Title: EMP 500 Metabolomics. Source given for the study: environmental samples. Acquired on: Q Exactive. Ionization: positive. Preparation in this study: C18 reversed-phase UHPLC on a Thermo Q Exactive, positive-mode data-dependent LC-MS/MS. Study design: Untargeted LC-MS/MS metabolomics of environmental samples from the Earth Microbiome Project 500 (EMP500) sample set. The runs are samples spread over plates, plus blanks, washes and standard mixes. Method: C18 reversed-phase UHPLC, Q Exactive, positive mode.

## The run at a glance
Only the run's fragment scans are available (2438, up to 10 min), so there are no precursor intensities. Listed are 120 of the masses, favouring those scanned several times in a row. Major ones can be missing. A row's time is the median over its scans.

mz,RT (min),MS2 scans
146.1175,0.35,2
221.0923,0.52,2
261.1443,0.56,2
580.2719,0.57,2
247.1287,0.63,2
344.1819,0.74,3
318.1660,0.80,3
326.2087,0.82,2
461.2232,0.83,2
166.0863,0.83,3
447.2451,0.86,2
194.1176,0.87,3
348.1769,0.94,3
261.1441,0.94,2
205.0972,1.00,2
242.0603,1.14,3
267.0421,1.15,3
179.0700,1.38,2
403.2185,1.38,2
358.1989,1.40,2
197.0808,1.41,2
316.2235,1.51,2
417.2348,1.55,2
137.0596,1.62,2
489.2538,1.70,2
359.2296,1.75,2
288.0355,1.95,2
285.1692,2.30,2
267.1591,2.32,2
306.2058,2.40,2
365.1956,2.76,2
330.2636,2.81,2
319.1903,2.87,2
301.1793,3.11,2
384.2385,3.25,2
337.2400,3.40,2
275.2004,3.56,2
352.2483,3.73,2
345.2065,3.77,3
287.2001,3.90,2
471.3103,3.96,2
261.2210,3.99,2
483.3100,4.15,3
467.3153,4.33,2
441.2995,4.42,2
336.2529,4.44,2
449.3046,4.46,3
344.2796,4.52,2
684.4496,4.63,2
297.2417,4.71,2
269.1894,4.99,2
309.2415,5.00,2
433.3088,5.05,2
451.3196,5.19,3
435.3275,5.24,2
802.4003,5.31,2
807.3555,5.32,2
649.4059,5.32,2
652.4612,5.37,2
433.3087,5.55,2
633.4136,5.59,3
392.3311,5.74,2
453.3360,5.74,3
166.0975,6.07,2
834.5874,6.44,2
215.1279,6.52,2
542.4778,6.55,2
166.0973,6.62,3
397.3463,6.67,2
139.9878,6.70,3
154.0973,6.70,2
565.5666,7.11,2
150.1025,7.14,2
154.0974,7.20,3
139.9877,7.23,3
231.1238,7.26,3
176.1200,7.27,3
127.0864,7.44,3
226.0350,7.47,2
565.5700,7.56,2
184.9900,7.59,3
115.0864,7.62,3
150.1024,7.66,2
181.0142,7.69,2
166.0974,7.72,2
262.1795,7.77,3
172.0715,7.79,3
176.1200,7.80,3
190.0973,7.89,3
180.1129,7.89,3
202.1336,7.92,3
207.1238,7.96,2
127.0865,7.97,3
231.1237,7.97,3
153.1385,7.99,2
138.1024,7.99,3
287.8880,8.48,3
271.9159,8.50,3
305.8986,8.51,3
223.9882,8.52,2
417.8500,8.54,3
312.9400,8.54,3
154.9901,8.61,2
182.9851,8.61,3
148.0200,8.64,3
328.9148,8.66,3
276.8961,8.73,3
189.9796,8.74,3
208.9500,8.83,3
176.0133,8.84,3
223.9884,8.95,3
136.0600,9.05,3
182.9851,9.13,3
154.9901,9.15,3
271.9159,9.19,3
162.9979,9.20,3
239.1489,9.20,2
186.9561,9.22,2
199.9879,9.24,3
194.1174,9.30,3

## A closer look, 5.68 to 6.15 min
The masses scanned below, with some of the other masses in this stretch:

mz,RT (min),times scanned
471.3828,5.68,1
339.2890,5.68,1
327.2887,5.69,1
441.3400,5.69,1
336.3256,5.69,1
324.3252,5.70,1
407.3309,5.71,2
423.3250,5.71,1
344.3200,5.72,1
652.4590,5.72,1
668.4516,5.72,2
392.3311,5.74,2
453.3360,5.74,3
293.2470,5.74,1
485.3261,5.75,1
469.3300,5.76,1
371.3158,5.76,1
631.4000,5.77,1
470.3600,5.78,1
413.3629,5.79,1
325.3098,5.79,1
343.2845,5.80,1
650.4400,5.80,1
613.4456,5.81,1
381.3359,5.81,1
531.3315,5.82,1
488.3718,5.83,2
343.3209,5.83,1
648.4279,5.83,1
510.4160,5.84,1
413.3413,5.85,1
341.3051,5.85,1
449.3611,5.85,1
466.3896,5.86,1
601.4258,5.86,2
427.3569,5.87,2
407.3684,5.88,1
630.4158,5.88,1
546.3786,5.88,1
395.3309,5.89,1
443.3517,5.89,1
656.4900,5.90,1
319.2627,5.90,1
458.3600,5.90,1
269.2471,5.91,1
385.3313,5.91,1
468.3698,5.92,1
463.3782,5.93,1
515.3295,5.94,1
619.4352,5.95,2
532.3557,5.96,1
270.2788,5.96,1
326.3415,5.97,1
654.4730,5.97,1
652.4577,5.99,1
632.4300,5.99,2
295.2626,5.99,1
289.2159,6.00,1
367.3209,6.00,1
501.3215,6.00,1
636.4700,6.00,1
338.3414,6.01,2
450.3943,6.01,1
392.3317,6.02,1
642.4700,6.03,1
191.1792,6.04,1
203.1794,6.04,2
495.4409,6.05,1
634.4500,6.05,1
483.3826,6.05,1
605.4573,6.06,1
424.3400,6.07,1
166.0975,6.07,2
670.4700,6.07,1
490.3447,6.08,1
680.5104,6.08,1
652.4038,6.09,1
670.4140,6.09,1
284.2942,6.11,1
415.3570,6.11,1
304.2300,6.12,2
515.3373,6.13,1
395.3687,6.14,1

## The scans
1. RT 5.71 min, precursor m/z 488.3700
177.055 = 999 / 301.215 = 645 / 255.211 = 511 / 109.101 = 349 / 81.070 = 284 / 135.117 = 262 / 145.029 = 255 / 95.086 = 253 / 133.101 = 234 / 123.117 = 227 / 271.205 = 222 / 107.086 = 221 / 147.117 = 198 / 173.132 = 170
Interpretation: Ion C30H50NO4+, likely [M+NH4]+ of C30H46O4; structure open.
Assigned peaks:
301.215: C20H29O2+
271.205: C19H27O+
255.211: C19H27+
177.055: C10H9O3+
173.132: C13H17+
145.029: C9H5O2+
123.117: C9H15+
109.101: C8H13+
107.086: C8H11+
95.086: C7H11+
81.070: C6H9+

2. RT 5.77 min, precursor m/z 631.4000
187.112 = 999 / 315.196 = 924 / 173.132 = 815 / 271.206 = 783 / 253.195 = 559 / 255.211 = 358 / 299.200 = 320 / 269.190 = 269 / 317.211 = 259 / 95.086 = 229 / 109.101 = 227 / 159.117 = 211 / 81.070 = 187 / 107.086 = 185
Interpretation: Ion formula probably C40H55O6+. Another ion of the same compound would help confirm this.
Assigned peaks:
317.211: C20H29O3+
315.196: C20H27O3+
299.200: C20H27O2+
271.206: C19H27O+
269.190: C19H25O+
255.211: C19H27+
253.195: C19H25+
187.112: C13H15O+
173.132: C13H17+
109.101: C8H13+
107.086: C8H11+
95.086: C7H11+
81.070: C6H9+

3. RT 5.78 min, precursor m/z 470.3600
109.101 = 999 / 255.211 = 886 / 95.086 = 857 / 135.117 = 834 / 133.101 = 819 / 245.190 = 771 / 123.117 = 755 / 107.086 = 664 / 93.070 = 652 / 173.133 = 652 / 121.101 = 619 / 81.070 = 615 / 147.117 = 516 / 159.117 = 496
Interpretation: Ion formula probably C30H48NO3+.
Assigned peaks:
255.211: C19H27+
245.190: C17H25O+
173.133: C13H17+
123.117: C9H15+
109.101: C8H13+
107.086: C8H11+
95.086: C7H11+
93.070: C7H9+
81.070: C6H9+

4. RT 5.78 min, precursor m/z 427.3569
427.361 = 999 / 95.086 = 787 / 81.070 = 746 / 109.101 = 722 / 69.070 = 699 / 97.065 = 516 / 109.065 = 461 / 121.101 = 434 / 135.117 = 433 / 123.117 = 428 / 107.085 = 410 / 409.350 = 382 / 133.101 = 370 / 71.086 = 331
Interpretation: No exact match. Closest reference: Protopanaxadiol, CC(C)=CCCC(C)(O)C1CCC2(C)C1C(O)CC1C3(C)CCC(O)C(C)(C)C3CCC12C ([M+H-H2O]+ 443.3884), shifted by -16.0313 (-CH4). (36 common, 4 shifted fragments) Ion formula C29H47O2+. Treat the relationship as a lead only.
Assigned peaks:
427.361: C29H47O2+ precursor
123.117: C9H15+
109.101: C8H13+
109.065: C7H9O+
107.085: C8H11+
95.086: C7H11+
81.070: C6H9+
71.086: C5H11+
69.070: C5H9+

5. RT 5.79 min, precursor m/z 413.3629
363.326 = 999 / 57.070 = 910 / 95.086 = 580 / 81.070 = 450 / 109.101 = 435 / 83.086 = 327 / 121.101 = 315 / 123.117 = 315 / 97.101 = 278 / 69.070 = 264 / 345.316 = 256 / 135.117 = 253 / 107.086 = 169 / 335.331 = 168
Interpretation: Ion C25H49O4+, likely [M+H]+ of C25H48O4; structure open. Likely class: Fatty Acyls.
Assigned peaks:
363.326: C24H43O2+
345.316: C24H41O+
335.331: C23H43O+
123.117: C9H15+
109.101: C8H13+
107.086: C8H11+
97.101: C7H13+
95.086: C7H11+
83.086: C6H11+
81.070: C6H9+
69.070: C5H9+
57.070: C4H9+

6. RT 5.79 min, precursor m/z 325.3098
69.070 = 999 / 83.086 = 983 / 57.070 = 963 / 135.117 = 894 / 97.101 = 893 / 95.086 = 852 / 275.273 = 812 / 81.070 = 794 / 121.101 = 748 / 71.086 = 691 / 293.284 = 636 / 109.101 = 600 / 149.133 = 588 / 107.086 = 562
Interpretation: Ion formula C21H41O2+; adduct and structure open.
Assigned peaks:
293.284: C20H37O+
275.273: C20H35+
149.133: C11H17+
109.101: C8H13+
107.086: C8H11+
97.101: C7H13+
95.086: C7H11+
83.086: C6H11+
81.070: C6H9+
71.086: C5H11+
69.070: C5H9+
57.070: C4H9+

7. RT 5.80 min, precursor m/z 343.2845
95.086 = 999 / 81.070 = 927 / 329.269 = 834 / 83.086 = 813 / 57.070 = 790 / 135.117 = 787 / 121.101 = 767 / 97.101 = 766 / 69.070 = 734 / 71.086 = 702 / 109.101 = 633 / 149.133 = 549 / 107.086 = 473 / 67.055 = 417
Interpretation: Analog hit: MG 18:1 | [M+H]+ | delta -14.0157 | -CH2. (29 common, 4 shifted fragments) Ion C20H39O4+, neutral C20H38O4. Likely change: one CH2 fewer (demethylated form or lower homolog). The scaffold is a hypothesis.
Assigned peaks:
149.133: C11H17+
109.101: C8H13+
107.086: C8H11+
97.101: C7H13+
95.086: C7H11+
83.086: C6H11+
81.070: C6H9+
71.086: C5H11+
69.070: C5H9+
67.055: C5H7+
57.070: C4H9+

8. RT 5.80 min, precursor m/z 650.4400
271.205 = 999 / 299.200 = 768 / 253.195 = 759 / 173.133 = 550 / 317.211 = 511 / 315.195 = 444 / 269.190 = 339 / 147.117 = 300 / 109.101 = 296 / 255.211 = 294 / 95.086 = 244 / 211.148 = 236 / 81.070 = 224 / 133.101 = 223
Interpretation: Ion formula C40H60NO6+; adduct and structure open.
Assigned peaks:
317.211: C20H29O3+
315.195: C20H27O3+
299.200: C20H27O2+
271.205: C19H27O+
269.190: C19H25O+
255.211: C19H27+
253.195: C19H25+
211.148: C16H19+
173.133: C13H17+
109.101: C8H13+
95.086: C7H11+
81.070: C6H9+

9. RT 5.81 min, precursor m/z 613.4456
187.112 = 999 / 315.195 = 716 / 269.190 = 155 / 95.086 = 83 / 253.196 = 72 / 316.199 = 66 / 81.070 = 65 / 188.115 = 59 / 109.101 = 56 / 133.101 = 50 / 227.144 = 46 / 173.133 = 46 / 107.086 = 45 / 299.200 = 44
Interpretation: Ion C38H61O6+, likely [M+H]+ of C38H60O6; structure open.
Assigned peaks:
315.195: C20H27O3+
299.200: C20H27O2+
269.190: C19H25O+
253.196: C19H25+
227.144: C16H19O+
187.112: C13H15O+
173.133: C13H17+
109.101: C8H13+
107.086: C8H11+
95.086: C7H11+
81.070: C6H9+

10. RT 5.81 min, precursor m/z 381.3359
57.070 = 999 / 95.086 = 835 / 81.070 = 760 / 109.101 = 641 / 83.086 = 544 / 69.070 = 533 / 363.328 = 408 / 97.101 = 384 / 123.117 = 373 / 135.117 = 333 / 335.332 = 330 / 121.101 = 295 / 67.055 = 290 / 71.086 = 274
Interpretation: Ion formula C24H45O3+; adduct and structure open.
Assigned peaks:
363.328: C24H43O2+
335.332: C23H43O+
123.117: C9H15+
109.101: C8H13+
97.101: C7H13+
95.086: C7H11+
83.086: C6H11+
81.070: C6H9+
71.086: C5H11+
69.070: C5H9+
67.055: C5H7+
57.070: C4H9+

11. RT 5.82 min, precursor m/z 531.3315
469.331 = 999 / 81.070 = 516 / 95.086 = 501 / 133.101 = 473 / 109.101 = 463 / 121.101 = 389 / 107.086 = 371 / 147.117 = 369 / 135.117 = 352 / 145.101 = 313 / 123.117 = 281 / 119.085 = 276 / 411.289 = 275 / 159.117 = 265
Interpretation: Ion formula probably C31H47O7+.
Assigned peaks:
469.331: C30H45O4+
411.289: C27H39O3+
123.117: C9H15+
119.085: C9H11+
109.101: C8H13+
107.086: C8H11+
95.086: C7H11+
81.070: C6H9+

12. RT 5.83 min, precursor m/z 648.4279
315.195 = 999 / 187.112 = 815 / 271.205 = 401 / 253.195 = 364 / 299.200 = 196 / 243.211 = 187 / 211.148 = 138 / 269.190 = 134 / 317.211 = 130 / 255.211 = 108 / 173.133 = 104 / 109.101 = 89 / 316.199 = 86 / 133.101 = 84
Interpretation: Ion C40H58NO6+, likely [M+NH4]+ of C40H54O6; structure open.
Assigned peaks:
317.211: C20H29O3+
315.195: C20H27O3+
299.200: C20H27O2+
271.205: C19H27O+
269.190: C19H25O+
255.211: C19H27+
253.195: C19H25+
243.211: C18H27+
211.148: C16H19+
187.112: C13H15O+
173.133: C13H17+
109.101: C8H13+

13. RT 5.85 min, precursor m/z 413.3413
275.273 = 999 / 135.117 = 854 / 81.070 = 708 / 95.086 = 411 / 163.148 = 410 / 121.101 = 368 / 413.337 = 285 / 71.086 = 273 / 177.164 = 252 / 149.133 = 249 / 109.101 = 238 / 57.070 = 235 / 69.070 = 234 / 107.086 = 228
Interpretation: Ion formula C28H45O2+; adduct and structure open.
Assigned peaks:
413.337: C28H45O2+ precursor
275.273: C20H35+
177.164: C13H21+
163.148: C12H19+
149.133: C11H17+
109.101: C8H13+
107.086: C8H11+
95.086: C7H11+
81.070: C6H9+
71.086: C5H11+
69.070: C5H9+
57.070: C4H9+

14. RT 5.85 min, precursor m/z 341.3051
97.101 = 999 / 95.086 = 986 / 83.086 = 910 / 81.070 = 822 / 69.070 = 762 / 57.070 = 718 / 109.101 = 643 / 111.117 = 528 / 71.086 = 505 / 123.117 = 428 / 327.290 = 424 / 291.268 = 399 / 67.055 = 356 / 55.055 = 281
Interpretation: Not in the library, but it fragments like FA 22:1 offset by +1.9793 = +O -CH2. 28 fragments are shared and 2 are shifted. So [M+H]+ of C21H40O3. The scaffold is a hypothesis.
Assigned peaks:
123.117: C9H15+
111.117: C8H15+
109.101: C8H13+
97.101: C7H13+
95.086: C7H11+
83.086: C6H11+
81.070: C6H9+
71.086: C5H11+
69.070: C5H9+
67.055: C5H7+
57.070: C4H9+
55.055: C4H7+

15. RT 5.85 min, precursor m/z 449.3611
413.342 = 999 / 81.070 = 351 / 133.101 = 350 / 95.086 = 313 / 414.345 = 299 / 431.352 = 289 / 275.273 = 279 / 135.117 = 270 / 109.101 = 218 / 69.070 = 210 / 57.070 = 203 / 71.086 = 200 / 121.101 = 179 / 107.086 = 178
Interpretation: Ion formula C28H49O4+; adduct and structure open.
Assigned peaks:
431.352: C28H47O3+
413.342: C28H45O2+
275.273: C20H35+
109.101: C8H13+
107.086: C8H11+
95.086: C7H11+
81.070: C6H9+
71.086: C5H11+
69.070: C5H9+
57.070: C4H9+

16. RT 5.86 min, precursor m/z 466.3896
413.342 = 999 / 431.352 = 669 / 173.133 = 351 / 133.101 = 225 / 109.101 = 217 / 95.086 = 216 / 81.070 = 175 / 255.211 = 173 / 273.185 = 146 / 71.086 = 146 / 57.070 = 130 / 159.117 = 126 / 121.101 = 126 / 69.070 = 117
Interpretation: Ion C28H52NO4+, likely [M+NH4]+ of C28H48O4; structure open.
Assigned peaks:
431.352: C28H47O3+
413.342: C28H45O2+
255.211: C19H27+
173.133: C13H17+
109.101: C8H13+
95.086: C7H11+
81.070: C6H9+
71.086: C5H11+
69.070: C5H9+
57.070: C4H9+

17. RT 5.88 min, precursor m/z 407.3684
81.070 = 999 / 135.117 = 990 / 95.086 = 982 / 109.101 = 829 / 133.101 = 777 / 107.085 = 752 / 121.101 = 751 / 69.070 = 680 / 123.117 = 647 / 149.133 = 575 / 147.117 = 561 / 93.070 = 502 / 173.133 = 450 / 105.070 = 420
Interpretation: Ion formula C30H47+; adduct and structure open.
Assigned peaks:
173.133: C13H17+
149.133: C11H17+
123.117: C9H15+
109.101: C8H13+
107.085: C8H11+
105.070: C8H9+
95.086: C7H11+
93.070: C7H9+
81.070: C6H9+
69.070: C5H9+

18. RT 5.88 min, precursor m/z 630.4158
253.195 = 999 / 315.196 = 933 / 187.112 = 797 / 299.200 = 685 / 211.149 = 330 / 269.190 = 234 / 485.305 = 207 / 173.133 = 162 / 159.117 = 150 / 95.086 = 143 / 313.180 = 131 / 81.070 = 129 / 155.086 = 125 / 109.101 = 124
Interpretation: Ion formula C40H56NO5+; adduct and structure open. Another ion of the same compound would help confirm this.
Assigned peaks:
485.305: C33H41O3+
315.196: C20H27O3+
313.180: C20H25O3+
299.200: C20H27O2+
269.190: C19H25O+
253.195: C19H25+
211.149: C16H19+
187.112: C13H15O+
173.133: C13H17+
155.086: C12H11+
109.101: C8H13+
95.086: C7H11+
81.070: C6H9+

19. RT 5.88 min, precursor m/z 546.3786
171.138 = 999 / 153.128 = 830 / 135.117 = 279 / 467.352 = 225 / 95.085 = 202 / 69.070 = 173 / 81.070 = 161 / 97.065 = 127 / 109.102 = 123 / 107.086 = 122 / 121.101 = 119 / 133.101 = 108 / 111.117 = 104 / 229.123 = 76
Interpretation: Ion formula C32H52NO6+; adduct and structure open.
Assigned peaks:
467.352: C31H47O3+
229.123: C15H17O2+
171.138: C10H19O2+
153.128: C10H17O+
111.117: C8H15+
109.102: C8H13+
107.086: C8H11+
97.065: C6H9O+
95.085: C7H11+
81.070: C6H9+
69.070: C5H9+

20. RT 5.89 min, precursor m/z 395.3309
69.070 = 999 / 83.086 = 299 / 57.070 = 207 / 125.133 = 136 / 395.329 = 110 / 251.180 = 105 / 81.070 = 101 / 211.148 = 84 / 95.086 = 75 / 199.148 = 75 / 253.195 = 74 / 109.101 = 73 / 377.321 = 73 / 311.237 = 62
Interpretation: Ion C28H43O+, likely [M+H]+ of C28H42O; structure open. Likely class: Steroids and steroid derivatives.
Assigned peaks:
395.329: C28H43O+ precursor
377.321: C28H41+
311.237: C22H31O+
253.195: C19H25+
251.180: C19H23+
211.148: C16H19+
199.148: C15H19+
125.133: C9H17+
109.101: C8H13+
95.086: C7H11+
83.086: C6H11+
81.070: C6H9+
69.070: C5H9+
57.070: C4H9+
Structure candidates, most likely first:
CC(C)C(C)C=CC(C)C1CC=C2C3=C(CCC21C)C1(C)CCC(O)CC1=CC3 as [M+H]+: 26%
Cerevisterol, CC(C)C(C)C=CC(C)C1CCC2C3=CC(O)C4(O)CC(O)CCC4(C)C3CCC21C as [M+H-2H2O]+: 14%
something else: 60%

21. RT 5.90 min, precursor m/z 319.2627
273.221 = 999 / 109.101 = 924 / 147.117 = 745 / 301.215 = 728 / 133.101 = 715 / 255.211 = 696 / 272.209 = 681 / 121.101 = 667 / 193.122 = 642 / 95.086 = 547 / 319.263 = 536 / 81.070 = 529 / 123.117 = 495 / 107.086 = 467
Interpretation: Ion formula C21H35O2+; adduct and structure open.
Assigned peaks:
319.263: C21H35O2+ precursor
273.221: C19H29O+
255.211: C19H27+
193.122: C12H17O2+
123.117: C9H15+
109.101: C8H13+
107.086: C8H11+
95.086: C7H11+
81.070: C6H9+

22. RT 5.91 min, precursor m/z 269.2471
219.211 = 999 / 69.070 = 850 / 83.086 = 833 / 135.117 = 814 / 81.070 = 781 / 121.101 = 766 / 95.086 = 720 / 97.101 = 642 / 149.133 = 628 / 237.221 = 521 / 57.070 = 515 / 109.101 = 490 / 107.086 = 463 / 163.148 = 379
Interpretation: Ion formula C17H33O2+; adduct and structure open. Likely class: Fatty Acyls.
Assigned peaks:
237.221: C16H29O+
219.211: C16H27+
109.101: C8H13+
107.086: C8H11+
97.101: C7H13+
95.086: C7H11+
83.086: C6H11+
81.070: C6H9+
69.070: C5H9+
57.070: C4H9+
Structure candidates for C17H34O3 [M+H-H2O]+, most likely first:
methyl 7-hydroxyhexadecanoate, CCCCCCCCCC(O)CCCCCC(=O)OC: 7%
methyl 10-hydroxyhexadecanoate, CCCCCCC(O)CCCCCCCCC(=O)OC: 7%
methyl 8-hydroxyhexadecanoate, CCCCCCCCC(O)CCCCCCC(=O)OC: 6%
methyl 6-hydroxyhexadecanoate, CCCCCCCCCCC(O)CCCCC(=O)OC: 5%
methyl 9-hydroxyhexadecanoate, CCCCCCCC(O)CCCCCCCC(=O)OC: 3%
something else: 72%

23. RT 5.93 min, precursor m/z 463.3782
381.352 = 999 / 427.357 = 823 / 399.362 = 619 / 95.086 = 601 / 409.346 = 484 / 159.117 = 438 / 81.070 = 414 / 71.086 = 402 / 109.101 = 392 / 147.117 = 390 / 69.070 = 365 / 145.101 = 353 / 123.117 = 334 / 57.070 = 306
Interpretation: Ion C29H51O4+, likely [M+H]+ of C29H50O4; structure open.
Assigned peaks:
427.357: C29H47O2+
409.346: C29H45O+
399.362: C28H47O+
381.352: C28H45+
123.117: C9H15+
109.101: C8H13+
95.086: C7H11+
81.070: C6H9+
71.086: C5H11+
69.070: C5H9+
57.070: C4H9+
Structure candidates for C29H50O4 [M+H]+, most likely first:
CCC(CCC(C)C1CCC2C3COC(=O)C4CC(O)C(O)CC4(C)C3CCC12C)C(C)C: 6%
CC(C)C(C)C(C)CC(C)(O)C1=CCC2C3CC(O)C4(O)CC(O)CCC4(C)C3CCC12C: 4%
something else: 90%

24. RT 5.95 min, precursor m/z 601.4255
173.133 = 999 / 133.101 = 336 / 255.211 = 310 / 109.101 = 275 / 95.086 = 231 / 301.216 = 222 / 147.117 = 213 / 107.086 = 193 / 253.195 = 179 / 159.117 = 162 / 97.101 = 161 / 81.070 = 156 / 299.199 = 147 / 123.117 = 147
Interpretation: Ion formula C40H57O4+; adduct and structure open.
Assigned peaks:
301.216: C20H29O2+
299.199: C20H27O2+
255.211: C19H27+
253.195: C19H25+
173.133: C13H17+
123.117: C9H15+
109.101: C8H13+
107.086: C8H11+
97.101: C7H13+
95.086: C7H11+
81.070: C6H9+
Structure candidates for C20H28O2 [2M+H]+, most likely first:
dehydroabietic acid, CC(C)c1ccc2c(c1)CCC1C(C)(C(=O)O)CCCC21C: 26%
CC(C)c1ccc2c(c1)CCC1C(C)(OC=O)CCCC21C: 4%
something else: 70%

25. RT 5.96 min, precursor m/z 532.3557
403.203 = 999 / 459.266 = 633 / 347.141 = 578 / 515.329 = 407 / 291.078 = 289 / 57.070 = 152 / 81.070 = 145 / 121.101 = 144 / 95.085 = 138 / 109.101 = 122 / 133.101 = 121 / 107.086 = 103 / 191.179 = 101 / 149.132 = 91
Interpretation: Losses from the precursor: NH3 to 515.329. Tentative formulas, best first: C30H50N3O3S+ 0.50. Assuming C30H50N3O3S+: fragment formulas: 515.329 C30H47N2O3S+, 459.266 C26H39N2O3S+, 403.203 C22H31N2O3S+, 347.141 C18H23N2O3S+, 191.179 C14H23+, 149.132 C11H17+, 109.101 C8H13+, 107.086 C8H11+, 95.085 C7H11+, 81.070 C6H9+, 57.070 C4H9+.

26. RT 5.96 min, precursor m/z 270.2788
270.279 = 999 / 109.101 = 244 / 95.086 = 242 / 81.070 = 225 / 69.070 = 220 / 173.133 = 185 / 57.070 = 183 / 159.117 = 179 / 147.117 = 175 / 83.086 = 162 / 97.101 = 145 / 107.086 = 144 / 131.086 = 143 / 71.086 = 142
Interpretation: Ion formula probably C17H36NO+.

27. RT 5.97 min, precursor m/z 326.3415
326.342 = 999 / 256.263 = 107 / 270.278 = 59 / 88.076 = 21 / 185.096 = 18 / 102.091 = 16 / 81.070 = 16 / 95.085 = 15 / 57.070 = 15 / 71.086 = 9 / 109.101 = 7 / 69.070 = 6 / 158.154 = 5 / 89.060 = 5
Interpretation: Formula C21H43NO, ion [M+H]+. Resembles amylamine-C16:0 (CCCCCCCCCCCCCCCC(=O)NCCCCC) but not peak for peak; possibly an isomer. Branching and double-bond position are not determined by this spectrum.
Assigned peaks:
326.342: C21H44NO+ precursor
256.263: C16H34NO+
158.154: C9H20NO+
109.101: C8H13+
102.091: C5H12NO+
95.085: C7H11+
88.076: C4H10NO+
81.070: C6H9+
71.086: C5H11+
69.070: C5H9+
57.070: C4H9+

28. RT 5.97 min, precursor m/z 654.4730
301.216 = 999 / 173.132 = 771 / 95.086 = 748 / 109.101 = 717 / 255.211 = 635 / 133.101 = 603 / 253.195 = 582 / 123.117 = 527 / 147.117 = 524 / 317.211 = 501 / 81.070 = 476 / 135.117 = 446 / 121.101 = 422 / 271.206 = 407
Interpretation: Ion C40H64NO6+, likely [M+NH4]+ of C40H60O6; structure open.
Assigned peaks:
317.211: C20H29O3+
301.216: C20H29O2+
271.206: C19H27O+
255.211: C19H27+
253.195: C19H25+
173.132: C13H17+
123.117: C9H15+
109.101: C8H13+
95.086: C7H11+
81.070: C6H9+

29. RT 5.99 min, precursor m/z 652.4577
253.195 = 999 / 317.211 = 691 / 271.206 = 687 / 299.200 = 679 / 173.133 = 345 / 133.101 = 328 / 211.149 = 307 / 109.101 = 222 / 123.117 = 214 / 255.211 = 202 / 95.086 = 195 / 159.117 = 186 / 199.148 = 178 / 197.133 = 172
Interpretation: Ion C40H62NO6+, likely [M+NH4]+ of C40H58O6; structure open.
Assigned peaks:
317.211: C20H29O3+
299.200: C20H27O2+
271.206: C19H27O+
255.211: C19H27+
253.195: C19H25+
211.149: C16H19+
199.148: C15H19+
197.133: C15H17+
173.133: C13H17+
123.117: C9H15+
109.101: C8H13+
95.086: C7H11+

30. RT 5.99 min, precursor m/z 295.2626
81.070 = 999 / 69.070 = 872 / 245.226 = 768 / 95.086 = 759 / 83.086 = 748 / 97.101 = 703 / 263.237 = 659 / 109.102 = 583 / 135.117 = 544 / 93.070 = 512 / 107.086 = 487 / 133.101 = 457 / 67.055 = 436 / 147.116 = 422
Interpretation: Tentatively the lipid FA 18:1;O methyl ester (C19H36O3, [M+H-H2O]+).
Assigned peaks:
263.237: C18H31O+
245.226: C18H29+
109.102: C8H13+
107.086: C8H11+
97.101: C7H13+
95.086: C7H11+
93.070: C7H9+
83.086: C6H11+
81.070: C6H9+
69.070: C5H9+
67.055: C5H7+

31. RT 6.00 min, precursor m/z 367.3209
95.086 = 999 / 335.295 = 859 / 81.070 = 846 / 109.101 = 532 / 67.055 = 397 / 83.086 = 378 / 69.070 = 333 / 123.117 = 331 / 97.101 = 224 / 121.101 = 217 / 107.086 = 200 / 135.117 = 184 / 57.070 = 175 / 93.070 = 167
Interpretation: Ion formula C23H43O3+; adduct and structure open.
Assigned peaks:
335.295: C22H39O2+
123.117: C9H15+
109.101: C8H13+
107.086: C8H11+
97.101: C7H13+
95.086: C7H11+
93.070: C7H9+
83.086: C6H11+
81.070: C6H9+
69.070: C5H9+
67.055: C5H7+
57.070: C4H9+

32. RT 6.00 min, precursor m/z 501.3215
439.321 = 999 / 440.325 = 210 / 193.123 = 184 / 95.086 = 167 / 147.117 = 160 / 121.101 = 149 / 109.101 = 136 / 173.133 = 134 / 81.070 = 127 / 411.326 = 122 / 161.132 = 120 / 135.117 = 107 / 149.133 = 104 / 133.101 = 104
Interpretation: Tentative formulas, best first: C30H45O6+ 0.83. Assuming C30H45O6+: assigned product ions: 439.321 C29H43O3+, 411.326 C28H43O2+, 193.123 C12H17O2+, 173.133 C13H17+, 161.132 C12H17+, 149.133 C11H17+, 109.101 C8H13+, 95.086 C7H11+, 81.070 C6H9+. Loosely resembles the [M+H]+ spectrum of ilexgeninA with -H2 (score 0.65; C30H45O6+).

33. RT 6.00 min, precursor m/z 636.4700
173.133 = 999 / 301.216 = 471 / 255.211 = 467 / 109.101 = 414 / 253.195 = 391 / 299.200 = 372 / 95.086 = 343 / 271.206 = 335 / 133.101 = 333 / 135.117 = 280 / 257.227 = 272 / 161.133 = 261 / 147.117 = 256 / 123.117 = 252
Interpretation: Small ions: 173.133 C13H17+, 161.133 C12H17+, 123.117 C9H15+, 109.101 C8H13+, 95.086 C7H11+.

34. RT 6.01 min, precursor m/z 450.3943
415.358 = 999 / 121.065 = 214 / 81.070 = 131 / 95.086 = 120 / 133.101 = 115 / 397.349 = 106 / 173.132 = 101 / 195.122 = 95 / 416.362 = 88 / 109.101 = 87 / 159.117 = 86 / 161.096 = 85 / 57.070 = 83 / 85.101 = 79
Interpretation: Ion C28H52NO3+, likely [M+NH4]+ of C28H48O3; structure open.
Assigned peaks:
415.358: C28H47O2+
397.349: C28H45O+
173.132: C13H17+
161.096: C11H13O+
121.065: C8H9O+
109.101: C8H13+
95.086: C7H11+
85.101: C6H13+
81.070: C6H9+
57.070: C4H9+

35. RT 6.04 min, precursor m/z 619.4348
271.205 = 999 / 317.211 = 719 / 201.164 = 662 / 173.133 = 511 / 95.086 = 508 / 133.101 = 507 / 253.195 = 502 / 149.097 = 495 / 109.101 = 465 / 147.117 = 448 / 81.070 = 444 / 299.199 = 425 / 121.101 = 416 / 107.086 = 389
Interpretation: Ion formula probably C40H59O5+.
Assigned peaks:
317.211: C20H29O3+
299.199: C20H27O2+
271.205: C19H27O+
253.195: C19H25+
201.164: C15H21+
173.133: C13H17+
149.097: C10H13O+
109.101: C8H13+
107.086: C8H11+
95.086: C7H11+
81.070: C6H9+

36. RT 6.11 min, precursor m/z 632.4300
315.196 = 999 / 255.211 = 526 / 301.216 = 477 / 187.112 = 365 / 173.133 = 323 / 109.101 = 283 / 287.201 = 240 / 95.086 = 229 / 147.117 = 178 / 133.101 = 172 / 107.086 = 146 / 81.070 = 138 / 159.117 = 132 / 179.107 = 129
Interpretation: Tentative formulas, best first: C40H58NO5+ 0.64; C33H63NO8P+ 0.16. Assuming C40H58NO5+: fragment formulas: 315.196 C20H27O3+, 301.216 C20H29O2+, 287.201 C19H27O2+, 255.211 C19H27+, 187.112 C13H15O+, 179.107 C11H15O2+, 173.133 C13H17+, 109.101 C8H13+, 107.086 C8H11+, 95.086 C7H11+, 81.070 C6H9+.

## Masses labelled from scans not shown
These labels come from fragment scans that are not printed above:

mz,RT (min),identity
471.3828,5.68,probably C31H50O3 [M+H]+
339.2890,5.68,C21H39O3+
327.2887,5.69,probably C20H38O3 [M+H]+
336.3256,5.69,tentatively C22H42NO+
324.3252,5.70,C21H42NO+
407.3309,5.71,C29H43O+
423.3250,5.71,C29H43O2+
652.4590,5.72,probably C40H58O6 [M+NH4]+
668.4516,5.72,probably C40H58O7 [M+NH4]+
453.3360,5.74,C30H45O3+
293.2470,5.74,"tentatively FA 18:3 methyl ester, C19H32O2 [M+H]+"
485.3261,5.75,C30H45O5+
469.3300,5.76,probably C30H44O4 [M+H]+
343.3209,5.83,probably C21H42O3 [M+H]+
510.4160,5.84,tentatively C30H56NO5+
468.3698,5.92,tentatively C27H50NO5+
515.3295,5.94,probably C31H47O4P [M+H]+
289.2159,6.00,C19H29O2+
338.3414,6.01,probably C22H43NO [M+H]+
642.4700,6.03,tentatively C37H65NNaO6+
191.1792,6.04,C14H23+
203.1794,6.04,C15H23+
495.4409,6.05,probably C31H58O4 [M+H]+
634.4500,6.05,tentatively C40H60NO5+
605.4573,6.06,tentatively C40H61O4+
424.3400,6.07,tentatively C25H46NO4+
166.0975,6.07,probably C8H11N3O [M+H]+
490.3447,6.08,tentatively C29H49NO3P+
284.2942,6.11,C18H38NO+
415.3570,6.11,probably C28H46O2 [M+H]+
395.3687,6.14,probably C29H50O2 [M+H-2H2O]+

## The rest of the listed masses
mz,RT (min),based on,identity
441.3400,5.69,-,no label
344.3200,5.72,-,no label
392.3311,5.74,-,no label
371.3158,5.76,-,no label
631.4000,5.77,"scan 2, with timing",probably [M+H]+ of the molecule that gives 648.4279 (C40H54O6)
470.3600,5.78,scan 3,tentatively C30H48NO3+
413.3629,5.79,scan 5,probably C25H48O4 [M+H]+
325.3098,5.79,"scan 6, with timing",probably [M+H-H2O]+ of the molecule that gives 343.3209 (C21H42O3)
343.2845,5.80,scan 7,probably C20H38O4 [M+H]+
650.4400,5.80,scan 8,C40H60NO6+
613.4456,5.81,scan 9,probably C38H60O6 [M+H]+
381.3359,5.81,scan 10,C24H45O3+
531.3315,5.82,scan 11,tentatively C31H47O7+
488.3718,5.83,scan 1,probably C30H46O4 [M+NH4]+
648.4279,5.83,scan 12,probably C40H54O6 [M+NH4]+
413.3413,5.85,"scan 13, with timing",probably [M+H-2H2O]+ of the molecule that gives 466.3896 (C28H48O4)
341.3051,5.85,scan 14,probably C21H40O3 [M+H]+
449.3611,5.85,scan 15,C28H49O4+
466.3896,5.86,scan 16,probably C28H48O4 [M+NH4]+
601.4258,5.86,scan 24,C40H57O4+
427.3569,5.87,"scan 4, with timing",probably [M+H-2H2O]+ of the molecule that gives 463.3782 (C29H50O4)
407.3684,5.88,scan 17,C30H47+
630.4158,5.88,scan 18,probably C40H56NO5+
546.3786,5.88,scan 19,C32H52NO6+
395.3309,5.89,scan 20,probably C28H42O [M+H]+
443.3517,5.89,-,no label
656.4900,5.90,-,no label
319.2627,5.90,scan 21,C21H35O2+
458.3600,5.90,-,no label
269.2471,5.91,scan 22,C17H33O2+
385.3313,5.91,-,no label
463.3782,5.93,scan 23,probably C29H50O4 [M+H]+
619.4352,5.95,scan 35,tentatively C40H59O5+
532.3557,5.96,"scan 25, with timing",probably [M+NH4]+ of the molecule that gives 515.3295 (C31H47O4P)
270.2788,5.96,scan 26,tentatively C17H36NO+
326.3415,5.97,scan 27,"tentatively amylamine-C16:0 or an isomer, C21H43NO [M+H]+, usually a lab contaminant"
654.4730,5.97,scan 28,probably C40H60O6 [M+NH4]+
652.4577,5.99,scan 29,probably C40H58O6 [M+NH4]+
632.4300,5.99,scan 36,no label
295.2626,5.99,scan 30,"tentatively FA 18:1;O methyl ester, C19H36O3 [M+H-H2O]+"
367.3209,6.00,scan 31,C23H43O3+
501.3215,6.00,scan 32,no label
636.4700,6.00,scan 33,no label
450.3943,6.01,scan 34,probably C28H48O3 [M+NH4]+
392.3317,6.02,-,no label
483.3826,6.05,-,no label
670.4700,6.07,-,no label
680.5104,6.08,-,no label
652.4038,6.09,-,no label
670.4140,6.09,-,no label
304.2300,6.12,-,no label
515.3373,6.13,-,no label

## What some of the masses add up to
- At 5.83 min, 2 masses probably come from one molecule, C21H42O3: 343.3209 [M+H]+ and 325.3098 [M+H-H2O]+.
- At 5.83 min, 2 masses probably come from one molecule, C40H54O6: 648.4279 [M+NH4]+ and 631.4000 [M+H]+.
- At 5.86 min, 2 masses probably come from one molecule, C28H48O4: 466.3896 [M+NH4]+ and 413.3413 [M+H-2H2O]+.
- At 5.93 min, 2 masses probably come from one molecule, C29H50O4: 463.3782 [M+H]+ and 427.3569 [M+H-2H2O]+.
- At 5.94 min, 2 masses probably come from one molecule, C31H47O4P: 515.3295 [M+H]+ and 532.3557 [M+NH4]+.